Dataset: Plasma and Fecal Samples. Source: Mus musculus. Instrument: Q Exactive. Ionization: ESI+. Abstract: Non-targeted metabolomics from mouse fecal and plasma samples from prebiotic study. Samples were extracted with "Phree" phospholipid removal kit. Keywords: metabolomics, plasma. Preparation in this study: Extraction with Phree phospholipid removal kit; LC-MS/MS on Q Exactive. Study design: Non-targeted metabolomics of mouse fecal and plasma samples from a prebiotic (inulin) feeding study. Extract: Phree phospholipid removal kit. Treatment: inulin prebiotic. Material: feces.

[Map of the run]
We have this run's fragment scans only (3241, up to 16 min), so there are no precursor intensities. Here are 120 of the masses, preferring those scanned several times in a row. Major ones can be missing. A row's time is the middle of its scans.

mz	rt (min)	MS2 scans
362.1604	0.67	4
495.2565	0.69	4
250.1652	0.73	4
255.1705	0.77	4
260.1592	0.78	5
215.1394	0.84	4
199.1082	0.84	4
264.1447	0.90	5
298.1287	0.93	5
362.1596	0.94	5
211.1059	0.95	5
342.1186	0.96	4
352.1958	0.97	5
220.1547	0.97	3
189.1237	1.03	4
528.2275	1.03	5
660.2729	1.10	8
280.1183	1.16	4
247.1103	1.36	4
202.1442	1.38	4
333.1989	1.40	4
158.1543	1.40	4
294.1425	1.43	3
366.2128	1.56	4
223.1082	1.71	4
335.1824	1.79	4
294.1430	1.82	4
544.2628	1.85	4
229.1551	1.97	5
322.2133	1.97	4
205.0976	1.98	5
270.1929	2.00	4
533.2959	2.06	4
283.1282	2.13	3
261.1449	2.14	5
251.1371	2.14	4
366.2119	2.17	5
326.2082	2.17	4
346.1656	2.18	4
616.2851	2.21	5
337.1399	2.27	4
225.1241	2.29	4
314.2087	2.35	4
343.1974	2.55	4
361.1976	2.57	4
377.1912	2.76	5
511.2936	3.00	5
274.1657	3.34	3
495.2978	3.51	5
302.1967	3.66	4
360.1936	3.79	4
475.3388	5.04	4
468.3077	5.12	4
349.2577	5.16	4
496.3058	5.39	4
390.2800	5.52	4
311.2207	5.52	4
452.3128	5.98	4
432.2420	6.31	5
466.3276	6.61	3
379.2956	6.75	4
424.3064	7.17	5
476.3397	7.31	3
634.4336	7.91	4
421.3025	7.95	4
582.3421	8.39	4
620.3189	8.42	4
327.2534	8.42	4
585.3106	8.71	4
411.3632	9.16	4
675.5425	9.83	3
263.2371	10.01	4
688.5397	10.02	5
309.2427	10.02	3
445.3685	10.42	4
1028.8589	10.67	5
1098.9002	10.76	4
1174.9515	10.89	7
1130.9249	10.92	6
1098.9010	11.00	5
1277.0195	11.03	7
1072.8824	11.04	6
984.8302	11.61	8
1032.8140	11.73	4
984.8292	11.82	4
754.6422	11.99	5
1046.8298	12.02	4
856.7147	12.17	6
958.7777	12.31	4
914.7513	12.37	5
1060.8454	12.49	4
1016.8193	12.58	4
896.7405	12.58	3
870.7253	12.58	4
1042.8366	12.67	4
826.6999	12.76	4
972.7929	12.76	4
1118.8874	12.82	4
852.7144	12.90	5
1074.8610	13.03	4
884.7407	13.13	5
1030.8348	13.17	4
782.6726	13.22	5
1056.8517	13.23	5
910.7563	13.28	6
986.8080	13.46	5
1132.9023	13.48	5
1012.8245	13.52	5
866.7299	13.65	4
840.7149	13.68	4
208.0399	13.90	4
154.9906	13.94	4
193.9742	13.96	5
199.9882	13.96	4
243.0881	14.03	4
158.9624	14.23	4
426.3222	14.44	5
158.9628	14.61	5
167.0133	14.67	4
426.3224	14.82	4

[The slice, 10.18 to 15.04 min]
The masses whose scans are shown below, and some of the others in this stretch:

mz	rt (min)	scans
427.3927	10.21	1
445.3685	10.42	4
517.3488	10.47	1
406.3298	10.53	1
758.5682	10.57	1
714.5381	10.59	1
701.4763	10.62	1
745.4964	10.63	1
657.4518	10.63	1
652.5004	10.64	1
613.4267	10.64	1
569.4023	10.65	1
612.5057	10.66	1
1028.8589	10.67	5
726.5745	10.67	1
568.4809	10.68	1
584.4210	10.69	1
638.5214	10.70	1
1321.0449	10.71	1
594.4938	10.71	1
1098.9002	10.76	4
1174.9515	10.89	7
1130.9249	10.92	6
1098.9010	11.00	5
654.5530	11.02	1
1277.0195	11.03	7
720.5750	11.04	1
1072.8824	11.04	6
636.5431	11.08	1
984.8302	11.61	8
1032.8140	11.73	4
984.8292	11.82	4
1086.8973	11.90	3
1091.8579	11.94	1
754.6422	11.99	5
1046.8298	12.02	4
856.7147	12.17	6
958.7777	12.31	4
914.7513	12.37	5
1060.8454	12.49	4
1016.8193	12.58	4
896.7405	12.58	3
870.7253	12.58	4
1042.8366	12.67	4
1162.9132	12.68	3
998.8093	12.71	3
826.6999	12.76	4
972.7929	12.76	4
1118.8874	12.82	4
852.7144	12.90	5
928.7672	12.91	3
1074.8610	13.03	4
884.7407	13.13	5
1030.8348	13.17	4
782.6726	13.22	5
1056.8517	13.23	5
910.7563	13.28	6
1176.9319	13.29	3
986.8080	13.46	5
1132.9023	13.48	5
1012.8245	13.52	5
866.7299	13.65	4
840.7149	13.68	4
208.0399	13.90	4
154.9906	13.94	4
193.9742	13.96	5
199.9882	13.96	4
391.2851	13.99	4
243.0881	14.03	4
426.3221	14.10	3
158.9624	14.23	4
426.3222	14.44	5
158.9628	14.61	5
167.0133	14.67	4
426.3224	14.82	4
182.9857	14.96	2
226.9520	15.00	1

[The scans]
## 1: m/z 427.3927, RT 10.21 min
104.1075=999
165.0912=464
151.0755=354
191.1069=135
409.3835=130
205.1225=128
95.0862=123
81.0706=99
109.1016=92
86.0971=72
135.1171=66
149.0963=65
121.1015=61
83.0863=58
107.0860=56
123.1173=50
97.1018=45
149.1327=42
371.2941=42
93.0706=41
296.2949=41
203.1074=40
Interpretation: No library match. No confident formula. Precursor loses H2O to 409.3835. Low-mass fragments fit 149.0963 C10H13O+, 135.1171 C10H15+, 121.1015 C9H13+, 109.1016 C8H13+, 107.0860 C8H11+, 104.1075 C5H14NO+, 95.0862 C7H11+, 86.0971 C5H12N+, 83.0863 C6H11+, 81.0706 C6H9+.

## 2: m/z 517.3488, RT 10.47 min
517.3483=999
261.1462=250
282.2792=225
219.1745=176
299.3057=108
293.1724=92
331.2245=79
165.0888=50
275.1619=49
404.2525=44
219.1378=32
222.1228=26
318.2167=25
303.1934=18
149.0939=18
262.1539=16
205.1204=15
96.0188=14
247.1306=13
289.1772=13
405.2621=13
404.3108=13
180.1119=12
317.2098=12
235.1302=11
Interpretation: Tentative composition C29H50NaO6+. This ion alone may not settle the call.
Assigned peaks:
  149.0939: C8H14NaO+
  165.0888: C8H14NaO2+
  205.1204: C11H18NaO2+
  219.1378: C14H19O2+
  219.1745: C15H23O+
  235.1302: C12H20NaO3+
  247.1306: C13H20NaO3+
  261.1462: C14H22NaO3+
  275.1619: C15H24NaO3+
  289.1772: C16H26NaO3+
  293.1724: C15H26NaO4+
  303.1934: C17H28NaO3+
  317.2098: C18H30NaO3+
  331.2245: C19H32NaO3+
  404.2525: C22H37NaO5+•
  405.2621: C22H38NaO5+
  517.3483: C29H50NaO6+ (precursor)

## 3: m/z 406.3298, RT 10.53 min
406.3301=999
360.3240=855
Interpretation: C23H45NNaO3+; most likely C23H45NO3 as [M+Na]+. No structure assigned.
Assigned peaks:
  360.3240: C22H43NNaO+
  406.3301: C23H45NNaO3+ (precursor)
Structure candidates for C23H45NO3 [M+Na]+, most likely first:
  Serinolamide A, CCCCCCCCCCCCCC=CCCC(=O)N(C)C(CO)COC (0.26)
  11-(dodecanoylamino)undecanoic acid, CCCCCCCCCCCC(=O)NCCCCCCCCCCC(=O)O (0.04)
  other (0.70)

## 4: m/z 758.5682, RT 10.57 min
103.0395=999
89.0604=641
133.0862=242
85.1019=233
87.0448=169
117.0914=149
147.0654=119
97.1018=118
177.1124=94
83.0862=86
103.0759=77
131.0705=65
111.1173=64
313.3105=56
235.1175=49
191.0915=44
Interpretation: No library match. No confident formula. Low-mass fragments fit 133.0862 C6H13O3+, 131.0705 C6H11O3+, 117.0914 C6H13O2+, 111.1173 C8H15+, 103.0759 C5H11O2+, 103.0395 C4H7O3+, 97.1018 C7H13+, 89.0604 C4H9O2+, 87.0448 C4H7O2+, 85.1019 C6H13+, 83.0862 C6H11+.

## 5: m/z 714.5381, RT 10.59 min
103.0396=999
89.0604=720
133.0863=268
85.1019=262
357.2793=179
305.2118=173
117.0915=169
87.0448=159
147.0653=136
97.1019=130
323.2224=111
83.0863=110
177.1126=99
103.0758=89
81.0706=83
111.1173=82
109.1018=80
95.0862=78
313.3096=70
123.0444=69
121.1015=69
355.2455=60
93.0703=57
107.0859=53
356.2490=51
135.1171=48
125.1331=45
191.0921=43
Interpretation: Tentatively CCCCCCCCCCCCCCCCOCCOCCOCCOCCOCCOCCOCCOCCOCCOCC(=O)O or a related isomer (C36H72O12, [M+NH4]+).
Assigned peaks:
  81.0706: C6H9+
  83.0863: C6H11+
  85.1019: C6H13+
  87.0448: C4H7O2+
  89.0604: C4H9O2+
  93.0703: C7H9+
  95.0862: C7H11+
  97.1019: C7H13+
  103.0396: C4H7O3+
  103.0758: C5H11O2+
  107.0859: C8H11+
  109.1018: C8H13+
  111.1173: C8H15+
  117.0915: C6H13O2+
  121.1015: C9H13+
  123.0444: C7H7O2+
  125.1331: C9H17+
  133.0863: C6H13O3+
  135.1171: C10H15+
  147.0653: C6H11O4+
  177.1126: C8H17O4+
  191.0921: C8H15O5+
  305.2118: C19H29O3+
  313.3096: C20H41O2+
  323.2224: C19H31O4+
  357.2793: C24H37O2+

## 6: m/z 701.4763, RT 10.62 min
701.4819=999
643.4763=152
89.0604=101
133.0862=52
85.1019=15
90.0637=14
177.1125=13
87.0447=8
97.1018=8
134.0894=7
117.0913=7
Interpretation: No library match. Formula candidates: C38H70O9P+, score 0.59. If right, neutral C38H69O9P, [M+H]+. Under C38H70O9P+: assigned ions: 117.0913 C6H13O2+, 97.1018 C7H13+, 87.0447 C4H7O2+, 85.1019 C6H13+.

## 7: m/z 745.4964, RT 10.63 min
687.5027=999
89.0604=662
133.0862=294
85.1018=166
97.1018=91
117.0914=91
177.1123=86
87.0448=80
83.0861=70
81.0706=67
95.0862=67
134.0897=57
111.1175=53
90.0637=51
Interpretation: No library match. No confident formula. Low-mass fragments fit 133.0862 C6H13O3+, 117.0914 C6H13O2+, 111.1175 C8H15+, 97.1018 C7H13+, 95.0862 C7H11+, 89.0604 C4H9O2+, 87.0448 C4H7O2+, 85.1018 C6H13+, 83.0861 C6H11+, 81.0706 C6H9+.

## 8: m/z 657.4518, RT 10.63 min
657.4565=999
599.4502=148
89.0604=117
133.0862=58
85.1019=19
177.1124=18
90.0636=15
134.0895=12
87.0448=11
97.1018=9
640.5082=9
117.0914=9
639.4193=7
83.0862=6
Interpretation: C34H66NaO10+; most likely C34H66O10 as [M+Na]+. No structure assigned. This ion alone may not settle the call.
Assigned peaks:
  83.0862: C6H11+
  85.1019: C6H13+
  87.0448: C4H7O2+
  97.1018: C7H13+
  117.0914: C6H13O2+
  657.4565: C34H66NaO10+ (precursor)

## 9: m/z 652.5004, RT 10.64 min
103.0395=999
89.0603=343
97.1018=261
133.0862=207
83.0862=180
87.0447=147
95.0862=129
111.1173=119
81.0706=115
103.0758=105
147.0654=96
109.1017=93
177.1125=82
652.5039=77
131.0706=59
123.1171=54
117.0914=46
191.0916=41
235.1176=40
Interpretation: C34H70NO10+; most likely C34H66O10 as [M+NH4]+. No structure assigned. Likely class: Carboxylic acids and derivatives.
Assigned peaks:
  81.0706: C6H9+
  83.0862: C6H11+
  87.0447: C4H7O2+
  95.0862: C7H11+
  97.1018: C7H13+
  103.0395: C4H7O3+
  103.0758: C5H11O2+
  109.1017: C8H13+
  111.1173: C8H15+
  117.0914: C6H13O2+
  123.1171: C9H15+
  131.0706: C6H11O3+
  147.0654: C6H11O4+
  191.0916: C8H15O5+
  235.1176: C10H19O6+
  652.5039: C34H70NO10+ (precursor)
Structure candidates for C34H66O10 [M+NH4]+, most likely first:
  CCCCCCCCC=CCCCCCCCCOCCOCCOCCOCCOCCOCCOCCOCC(=O)O (in silico) (0.21)
  other (0.79)

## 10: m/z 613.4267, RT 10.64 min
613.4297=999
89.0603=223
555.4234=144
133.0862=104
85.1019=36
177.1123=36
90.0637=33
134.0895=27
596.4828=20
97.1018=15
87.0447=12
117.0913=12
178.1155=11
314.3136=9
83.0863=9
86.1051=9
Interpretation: Tentative composition C41H57O4+. A better scan would help confirm this.
Assigned peaks:
  83.0863: C6H11+
  85.1019: C6H13+
  87.0447: C4H7O2+
  97.1018: C7H13+
  117.0913: C6H13O2+
  555.4234: C39H55O2+
  613.4297: C41H57O4+ (precursor)

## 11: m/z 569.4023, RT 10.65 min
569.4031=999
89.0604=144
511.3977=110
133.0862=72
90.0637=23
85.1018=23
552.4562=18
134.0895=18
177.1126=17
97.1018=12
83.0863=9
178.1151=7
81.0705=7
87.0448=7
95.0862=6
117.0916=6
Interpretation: Tentative composition C30H58NaO8+.
Assigned peaks:
  81.0705: C6H9+
  83.0863: C6H11+
  85.1018: C6H13+
  87.0448: C4H7O2+
  95.0862: C7H11+
  97.1018: C7H13+
  117.0916: C6H13O2+
  511.3977: C28H56NaO6+
  569.4031: C30H58NaO8+ (precursor)
Structure candidates for C30H58O8 [M+Na]+, most likely first:
  CCCCCCCCC=CCCCCCCCCOCCOCCOCCOCCOCCOCC(=O)O (0.38)
  other (0.62)

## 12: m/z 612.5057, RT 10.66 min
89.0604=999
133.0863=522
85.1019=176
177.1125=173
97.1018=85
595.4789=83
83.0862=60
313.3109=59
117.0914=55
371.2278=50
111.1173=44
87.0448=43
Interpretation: Tentatively CCCCCCCCCCCCCCCCOCCOCCOCCOCCOCCOCCOCCOCCO or a related isomer (C32H66O9, [M+NH4]+). Likely class: Organooxygen compounds.
Assigned peaks:
  83.0862: C6H11+
  85.1019: C6H13+
  87.0448: C4H7O2+
  97.1018: C7H13+
  111.1173: C8H15+
  117.0914: C6H13O2+
  313.3109: C20H41O2+
  371.2278: C16H35O9+
  595.4789: C32H67O9+

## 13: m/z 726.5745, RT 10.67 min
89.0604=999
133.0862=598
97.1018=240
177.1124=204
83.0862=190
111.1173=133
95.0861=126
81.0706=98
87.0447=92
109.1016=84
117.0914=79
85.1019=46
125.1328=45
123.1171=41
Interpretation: Tentatively CCCCCCCCC=CCCCCCCCCOCCOCCOCCOCCOCCOCCOCCOCCOCCOCCO or a related isomer (C38H76O11, [M+NH4]+). Likely class: Organooxygen compounds.
Assigned peaks:
  81.0706: C6H9+
  83.0862: C6H11+
  85.1019: C6H13+
  87.0447: C4H7O2+
  95.0861: C7H11+
  97.1018: C7H13+
  109.1016: C8H13+
  111.1173: C8H15+
  117.0914: C6H13O2+
  123.1171: C9H15+
  125.1328: C9H17+

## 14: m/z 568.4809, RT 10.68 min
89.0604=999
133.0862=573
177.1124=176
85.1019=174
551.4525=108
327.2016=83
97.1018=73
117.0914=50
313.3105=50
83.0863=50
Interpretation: Tentatively CCCCCCCCCCCCCCCCOCCOCCOCCOCCOCCOCCOCCO or a related isomer (C30H62O8, [M+NH4]+). Likely class: Organooxygen compounds.
Assigned peaks:
  83.0863: C6H11+
  85.1019: C6H13+
  97.1018: C7H13+
  117.0914: C6H13O2+
  327.2016: C14H31O8+
  551.4525: C30H63O8+

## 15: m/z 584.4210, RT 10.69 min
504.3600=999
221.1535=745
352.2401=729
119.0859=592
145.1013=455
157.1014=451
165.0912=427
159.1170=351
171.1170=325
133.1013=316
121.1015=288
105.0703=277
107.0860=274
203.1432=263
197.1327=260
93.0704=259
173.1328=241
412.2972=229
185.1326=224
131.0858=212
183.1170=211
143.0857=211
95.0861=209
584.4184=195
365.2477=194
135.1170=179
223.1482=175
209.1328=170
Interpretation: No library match. Formula candidates: C38H54N3O2+, score 0.18. Low-mass fragments fit 173.1328 C13H17+, 171.1170 C13H15+, 159.1170 C12H15+, 157.1014 C12H13+, 145.1013 C11H13+, 143.0857 C11H11+, 135.1170 C10H15+, 133.1013 C10H13+, 131.0858 C10H11+, 121.1015 C9H13+, 119.0859 C9H11+, 107.0860 C8H11+, 105.0703 C8H9+, 95.0861 C7H11+, 93.0704 C7H9+.

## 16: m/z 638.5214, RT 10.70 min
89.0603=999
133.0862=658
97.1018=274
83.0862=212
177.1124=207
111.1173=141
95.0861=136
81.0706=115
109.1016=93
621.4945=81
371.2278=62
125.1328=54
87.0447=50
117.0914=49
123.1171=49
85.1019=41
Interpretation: Tentatively CCCCCCCCC=CCCCCCCCCOCCOCCOCCOCCOCCOCCOCCOCCO or a related isomer (C34H68O9, [M+NH4]+). Likely class: Organooxygen compounds.
Assigned peaks:
  81.0706: C6H9+
  83.0862: C6H11+
  85.1019: C6H13+
  87.0447: C4H7O2+
  95.0861: C7H11+
  97.1018: C7H13+
  109.1016: C8H13+
  111.1173: C8H15+
  117.0914: C6H13O2+
  123.1171: C9H15+
  125.1328: C9H17+
  371.2278: C16H35O9+
  621.4945: C34H69O9+

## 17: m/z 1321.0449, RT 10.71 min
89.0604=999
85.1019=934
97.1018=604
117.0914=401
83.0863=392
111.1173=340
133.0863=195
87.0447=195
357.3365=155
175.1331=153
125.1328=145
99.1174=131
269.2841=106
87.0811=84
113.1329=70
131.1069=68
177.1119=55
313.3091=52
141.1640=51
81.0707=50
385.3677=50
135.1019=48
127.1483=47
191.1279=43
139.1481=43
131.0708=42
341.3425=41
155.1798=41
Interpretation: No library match. No confident formula. Low-mass fragments fit 141.1640 C10H21+, 133.0863 C6H13O3+, 131.1069 C7H15O2+, 125.1328 C9H17+, 117.0914 C6H13O2+, 113.1329 C8H17+, 111.1173 C8H15+, 99.1174 C7H15+, 97.1018 C7H13+, 89.0604 C4H9O2+, 87.0811 C5H11O+, 87.0447 C4H7O2+, 85.1019 C6H13+, 83.0863 C6H11+, 81.0707 C6H9+.

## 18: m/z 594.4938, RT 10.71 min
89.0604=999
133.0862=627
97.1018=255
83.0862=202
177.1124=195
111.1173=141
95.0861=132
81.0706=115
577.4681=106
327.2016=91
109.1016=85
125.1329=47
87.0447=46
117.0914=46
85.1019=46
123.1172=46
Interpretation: Tentatively CCCCCCCCC=CCCCCCCCCOCCOCCOCCOCCOCCOCCOCCO or a related isomer (C32H64O8, [M+NH4]+). Likely class: Organooxygen compounds.
Assigned peaks:
  81.0706: C6H9+
  83.0862: C6H11+
  85.1019: C6H13+
  87.0447: C4H7O2+
  95.0861: C7H11+
  97.1018: C7H13+
  109.1016: C8H13+
  111.1173: C8H15+
  117.0914: C6H13O2+
  123.1172: C9H15+
  125.1329: C9H17+
  327.2016: C14H31O8+
  577.4681: C32H65O8+

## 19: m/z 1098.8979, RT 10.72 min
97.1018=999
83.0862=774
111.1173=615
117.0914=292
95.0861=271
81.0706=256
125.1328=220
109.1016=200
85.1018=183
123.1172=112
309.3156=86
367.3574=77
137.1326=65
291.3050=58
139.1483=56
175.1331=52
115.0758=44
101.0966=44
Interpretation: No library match. No confident formula. Low-mass fragments fit 139.1483 C10H19+, 137.1326 C10H17+, 125.1328 C9H17+, 123.1172 C9H15+, 117.0914 C6H13O2+, 111.1173 C8H15+, 109.1016 C8H13+, 97.1018 C7H13+, 95.0861 C7H11+, 85.1018 C6H13+, 83.0862 C6H11+, 81.0706 C6H9+.

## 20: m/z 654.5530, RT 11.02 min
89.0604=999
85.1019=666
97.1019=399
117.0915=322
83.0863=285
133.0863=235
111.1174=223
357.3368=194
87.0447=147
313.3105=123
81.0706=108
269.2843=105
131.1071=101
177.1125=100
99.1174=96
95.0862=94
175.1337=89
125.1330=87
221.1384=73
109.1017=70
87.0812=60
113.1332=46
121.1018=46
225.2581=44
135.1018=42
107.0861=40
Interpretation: Tentatively CCCCCCCCCCCCCCCOCC(C)OCC(C)OCC(C)OCC(C)OCCOCCOCCOCCO or a related isomer (C35H72O9, [M+NH4]+). Likely class: Organooxygen compounds. A better scan would help confirm this.
Assigned peaks:
  81.0706: C6H9+
  83.0863: C6H11+
  85.1019: C6H13+
  87.0447: C4H7O2+
  87.0812: C5H11O+
  95.0862: C7H11+
  97.1019: C7H13+
  99.1174: C7H15+
  107.0861: C8H11+
  109.1017: C8H13+
  111.1174: C8H15+
  113.1332: C8H17+
  117.0915: C6H13O2+
  121.1018: C9H13+
  125.1330: C9H17+
  131.1071: C7H15O2+
  135.1018: C6H15O3+
  175.1337: C9H19O3+
  225.2581: C16H33+
  269.2843: C18H37O+
  313.3105: C20H41O2+
  357.3368: C22H45O3+

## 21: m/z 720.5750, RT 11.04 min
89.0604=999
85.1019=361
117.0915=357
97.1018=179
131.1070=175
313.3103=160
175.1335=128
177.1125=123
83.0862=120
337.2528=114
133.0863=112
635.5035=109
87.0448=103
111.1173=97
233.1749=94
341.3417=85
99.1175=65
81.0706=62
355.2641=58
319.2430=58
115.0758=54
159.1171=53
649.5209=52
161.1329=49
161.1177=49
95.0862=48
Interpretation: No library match. No confident formula. Low-mass fragments fit 159.1171 C12H15+, 133.0863 C6H13O3+, 131.1070 C7H15O2+, 117.0915 C6H13O2+, 115.0758 C6H11O2+, 111.1173 C8H15+, 99.1175 C7H15+, 97.1018 C7H13+, 89.0604 C4H9O2+, 87.0448 C4H7O2+, 85.1019 C6H13+, 83.0862 C6H11+, 81.0706 C6H9+.

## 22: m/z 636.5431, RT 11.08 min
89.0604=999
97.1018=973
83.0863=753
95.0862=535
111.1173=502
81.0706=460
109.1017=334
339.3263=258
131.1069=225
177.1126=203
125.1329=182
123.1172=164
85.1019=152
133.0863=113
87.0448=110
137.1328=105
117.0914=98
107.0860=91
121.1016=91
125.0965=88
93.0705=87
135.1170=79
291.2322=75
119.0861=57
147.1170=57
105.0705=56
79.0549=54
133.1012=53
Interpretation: Tentative composition C35H74NO8+. This ion alone may not settle the call.
Assigned peaks:
  79.0549: C6H7+
  81.0706: C6H9+
  83.0863: C6H11+
  85.1019: C6H13+
  87.0448: C4H7O2+
  93.0705: C7H9+
  95.0862: C7H11+
  97.1018: C7H13+
  105.0705: C8H9+
  107.0860: C8H11+
  109.1017: C8H13+
  111.1173: C8H15+
  117.0914: C6H13O2+
  119.0861: C9H11+
  121.1016: C9H13+
  123.1172: C9H15+
  125.0965: C8H13O+
  125.1329: C9H17+
  131.1069: C7H15O2+
  133.1012: C10H13+
  135.1170: C10H15+
  137.1328: C10H17+
  147.1170: C11H15+
  291.2322: C19H31O2+
  339.3263: C22H43O2+

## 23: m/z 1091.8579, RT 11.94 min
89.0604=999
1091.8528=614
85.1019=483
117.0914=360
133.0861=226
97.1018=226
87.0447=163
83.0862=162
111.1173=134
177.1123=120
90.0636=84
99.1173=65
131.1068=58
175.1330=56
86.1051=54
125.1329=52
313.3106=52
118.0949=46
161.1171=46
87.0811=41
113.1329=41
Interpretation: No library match. No confident formula. Low-mass fragments fit 133.0861 C6H13O3+, 131.1068 C7H15O2+, 125.1329 C9H17+, 117.0914 C6H13O2+, 111.1173 C8H15+, 99.1173 C7H15+, 97.1018 C7H13+, 89.0604 C4H9O2+, 87.0447 C4H7O2+, 85.1019 C6H13+, 83.0862 C6H11+.

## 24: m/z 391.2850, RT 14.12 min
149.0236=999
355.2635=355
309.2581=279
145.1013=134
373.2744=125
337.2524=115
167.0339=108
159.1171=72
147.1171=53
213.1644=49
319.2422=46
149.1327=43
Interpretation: [M+H]+ of C24H38O4; probably 12-Ketolithocholic acid, CC(CCC(=O)O)C1CCC2C3CCC4CC(O)CCC4(C)C3CC(=O)C12C or a near isomer. Likely class: Steroids and steroid derivatives.
Assigned peaks:
  145.1013: C11H13+
  147.1171: C11H15+
  149.0236: C8H5O3+
  149.1327: C11H17+
  159.1171: C12H15+
  167.0339: C8H7O4+
  213.1644: C16H21+
  309.2581: C23H33+
  319.2422: C24H31+
  337.2524: C24H33O+
  355.2635: C24H35O2+
  373.2744: C24H37O3+
Structure candidates for C24H38O4 [M+H]+, most likely first:
  12-Ketolithocholic acid, CC(CCC(=O)O)C1CCC2C3CCC4CC(O)CCC4(C)C3CC(=O)C12C (0.15)
  3beta-Hydroxy-11-oxo-5beta-cholan-24-oic Acid, CC(CCC(=O)O)C1CCC2C3CCC4CC(O)CCC4(C)C3C(=O)CC12C (0.12)
  3alpha,7beta-Dihydroxy-5beta-chol-22-en-24-oic Acid, CC(C=CC(=O)O)C1CCC2C3C(O)CC4CC(O)CCC4(C)C3CCC12C (0.06)
  7beta-Hydroxy-12-oxo-5beta-cholan-24-oic Acid, CC(CCC(=O)O)C1CCC2C3C(O)CC4CCCCC4(C)C3CC(=O)C12C (0.05)
  other (0.62)

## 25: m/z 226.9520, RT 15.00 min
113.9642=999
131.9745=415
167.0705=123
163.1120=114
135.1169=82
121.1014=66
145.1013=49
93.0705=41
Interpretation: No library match. No confident formula.

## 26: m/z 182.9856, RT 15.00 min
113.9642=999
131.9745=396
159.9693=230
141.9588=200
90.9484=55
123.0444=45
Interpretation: Reads as inorganic or metal-containing ion.

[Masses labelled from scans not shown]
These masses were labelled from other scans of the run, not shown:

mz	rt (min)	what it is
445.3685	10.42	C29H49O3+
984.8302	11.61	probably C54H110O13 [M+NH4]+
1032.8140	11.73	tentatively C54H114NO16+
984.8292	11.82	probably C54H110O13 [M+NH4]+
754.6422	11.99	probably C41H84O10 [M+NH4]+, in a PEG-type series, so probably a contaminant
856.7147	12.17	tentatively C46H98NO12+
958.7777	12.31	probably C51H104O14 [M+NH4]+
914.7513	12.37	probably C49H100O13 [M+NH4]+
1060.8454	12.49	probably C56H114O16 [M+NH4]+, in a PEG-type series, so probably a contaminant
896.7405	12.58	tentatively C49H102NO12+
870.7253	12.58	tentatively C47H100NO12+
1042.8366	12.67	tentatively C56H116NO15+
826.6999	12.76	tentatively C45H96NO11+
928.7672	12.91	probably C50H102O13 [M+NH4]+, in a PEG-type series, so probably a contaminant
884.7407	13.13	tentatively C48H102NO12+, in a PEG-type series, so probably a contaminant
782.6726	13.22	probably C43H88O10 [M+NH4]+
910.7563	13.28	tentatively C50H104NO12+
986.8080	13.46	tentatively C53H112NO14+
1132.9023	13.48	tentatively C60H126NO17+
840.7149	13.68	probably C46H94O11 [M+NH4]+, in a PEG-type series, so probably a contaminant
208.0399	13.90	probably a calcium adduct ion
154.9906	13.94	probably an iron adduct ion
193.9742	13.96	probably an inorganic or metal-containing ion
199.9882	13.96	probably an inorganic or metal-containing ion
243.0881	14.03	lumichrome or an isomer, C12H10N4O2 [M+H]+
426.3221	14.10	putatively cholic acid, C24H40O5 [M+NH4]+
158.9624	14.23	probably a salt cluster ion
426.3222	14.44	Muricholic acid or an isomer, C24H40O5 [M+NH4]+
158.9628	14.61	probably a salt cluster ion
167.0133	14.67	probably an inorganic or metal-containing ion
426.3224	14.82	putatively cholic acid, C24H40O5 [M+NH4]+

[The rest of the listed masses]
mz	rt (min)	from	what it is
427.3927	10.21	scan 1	unlabelled
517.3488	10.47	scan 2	tentatively C29H50NaO6+
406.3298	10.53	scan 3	probably C23H45NO3 [M+Na]+
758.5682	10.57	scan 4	unlabelled
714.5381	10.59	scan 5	tentatively CCCCCCCCCCCCCCCCOCCOCCOCCOCCOCCOCCOCCOCCOCCOCC(=O)O or an isomer, C36H72O12 [M+NH4]+, usually a lab contaminant
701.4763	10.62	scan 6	unlabelled
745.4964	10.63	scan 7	unlabelled
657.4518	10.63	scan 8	probably C34H66O10 [M+Na]+
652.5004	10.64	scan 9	probably C34H66O10 [M+NH4]+
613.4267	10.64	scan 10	tentatively C41H57O4+
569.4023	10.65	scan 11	tentatively C30H58NaO8+
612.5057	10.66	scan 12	tentatively CCCCCCCCCCCCCCCCOCCOCCOCCOCCOCCOCCOCCOCCO or an isomer, C32H66O9 [M+NH4]+, usually a lab contaminant
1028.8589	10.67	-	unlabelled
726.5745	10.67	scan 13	tentatively CCCCCCCCC=CCCCCCCCCOCCOCCOCCOCCOCCOCCOCCOCCOCCOCCO or an isomer, C38H76O11 [M+NH4]+, usually a lab contaminant
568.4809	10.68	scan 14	tentatively CCCCCCCCCCCCCCCCOCCOCCOCCOCCOCCOCCOCCO or an isomer, C30H62O8 [M+NH4]+, usually a lab contaminant
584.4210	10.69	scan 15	unlabelled
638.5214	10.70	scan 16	tentatively CCCCCCCCC=CCCCCCCCCOCCOCCOCCOCCOCCOCCOCCOCCO or an isomer, C34H68O9 [M+NH4]+, usually a lab contaminant
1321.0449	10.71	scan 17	unlabelled
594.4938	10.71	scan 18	tentatively CCCCCCCCC=CCCCCCCCCOCCOCCOCCOCCOCCOCCOCCO or an isomer, C32H64O8 [M+NH4]+, usually a lab contaminant
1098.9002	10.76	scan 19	unlabelled
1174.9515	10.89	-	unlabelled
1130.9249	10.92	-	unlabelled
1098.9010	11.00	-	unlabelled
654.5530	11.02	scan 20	tentatively CCCCCCCCCCCCCCCOCC(C)OCC(C)OCC(C)OCC(C)OCCOCCOCCOCCO or an isomer, C35H72O9 [M+NH4]+, usually a lab contaminant
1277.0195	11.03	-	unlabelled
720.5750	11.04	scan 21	unlabelled
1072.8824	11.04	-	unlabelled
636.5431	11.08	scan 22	tentatively C35H74NO8+
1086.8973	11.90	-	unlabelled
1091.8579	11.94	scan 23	unlabelled
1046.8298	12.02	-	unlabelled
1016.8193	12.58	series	likely a PEG-type polymer or detergent, in a series 44.026 Da apart in neutral mass
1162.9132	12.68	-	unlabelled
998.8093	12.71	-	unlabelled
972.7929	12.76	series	likely a PEG-type polymer or detergent, in a series 44.026 Da apart in neutral mass
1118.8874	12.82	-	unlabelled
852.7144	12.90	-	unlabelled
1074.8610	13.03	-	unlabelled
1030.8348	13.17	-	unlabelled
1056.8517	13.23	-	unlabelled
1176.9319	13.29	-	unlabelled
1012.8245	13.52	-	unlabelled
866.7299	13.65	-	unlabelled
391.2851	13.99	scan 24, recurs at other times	likely 12-Ketolithocholic acid or an isomer, C24H38O4 [M+H]+ (perhaps background, or a peak's tail)
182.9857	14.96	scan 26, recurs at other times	probably an inorganic or metal-containing ion (perhaps background, or a peak's tail)
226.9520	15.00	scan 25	unlabelled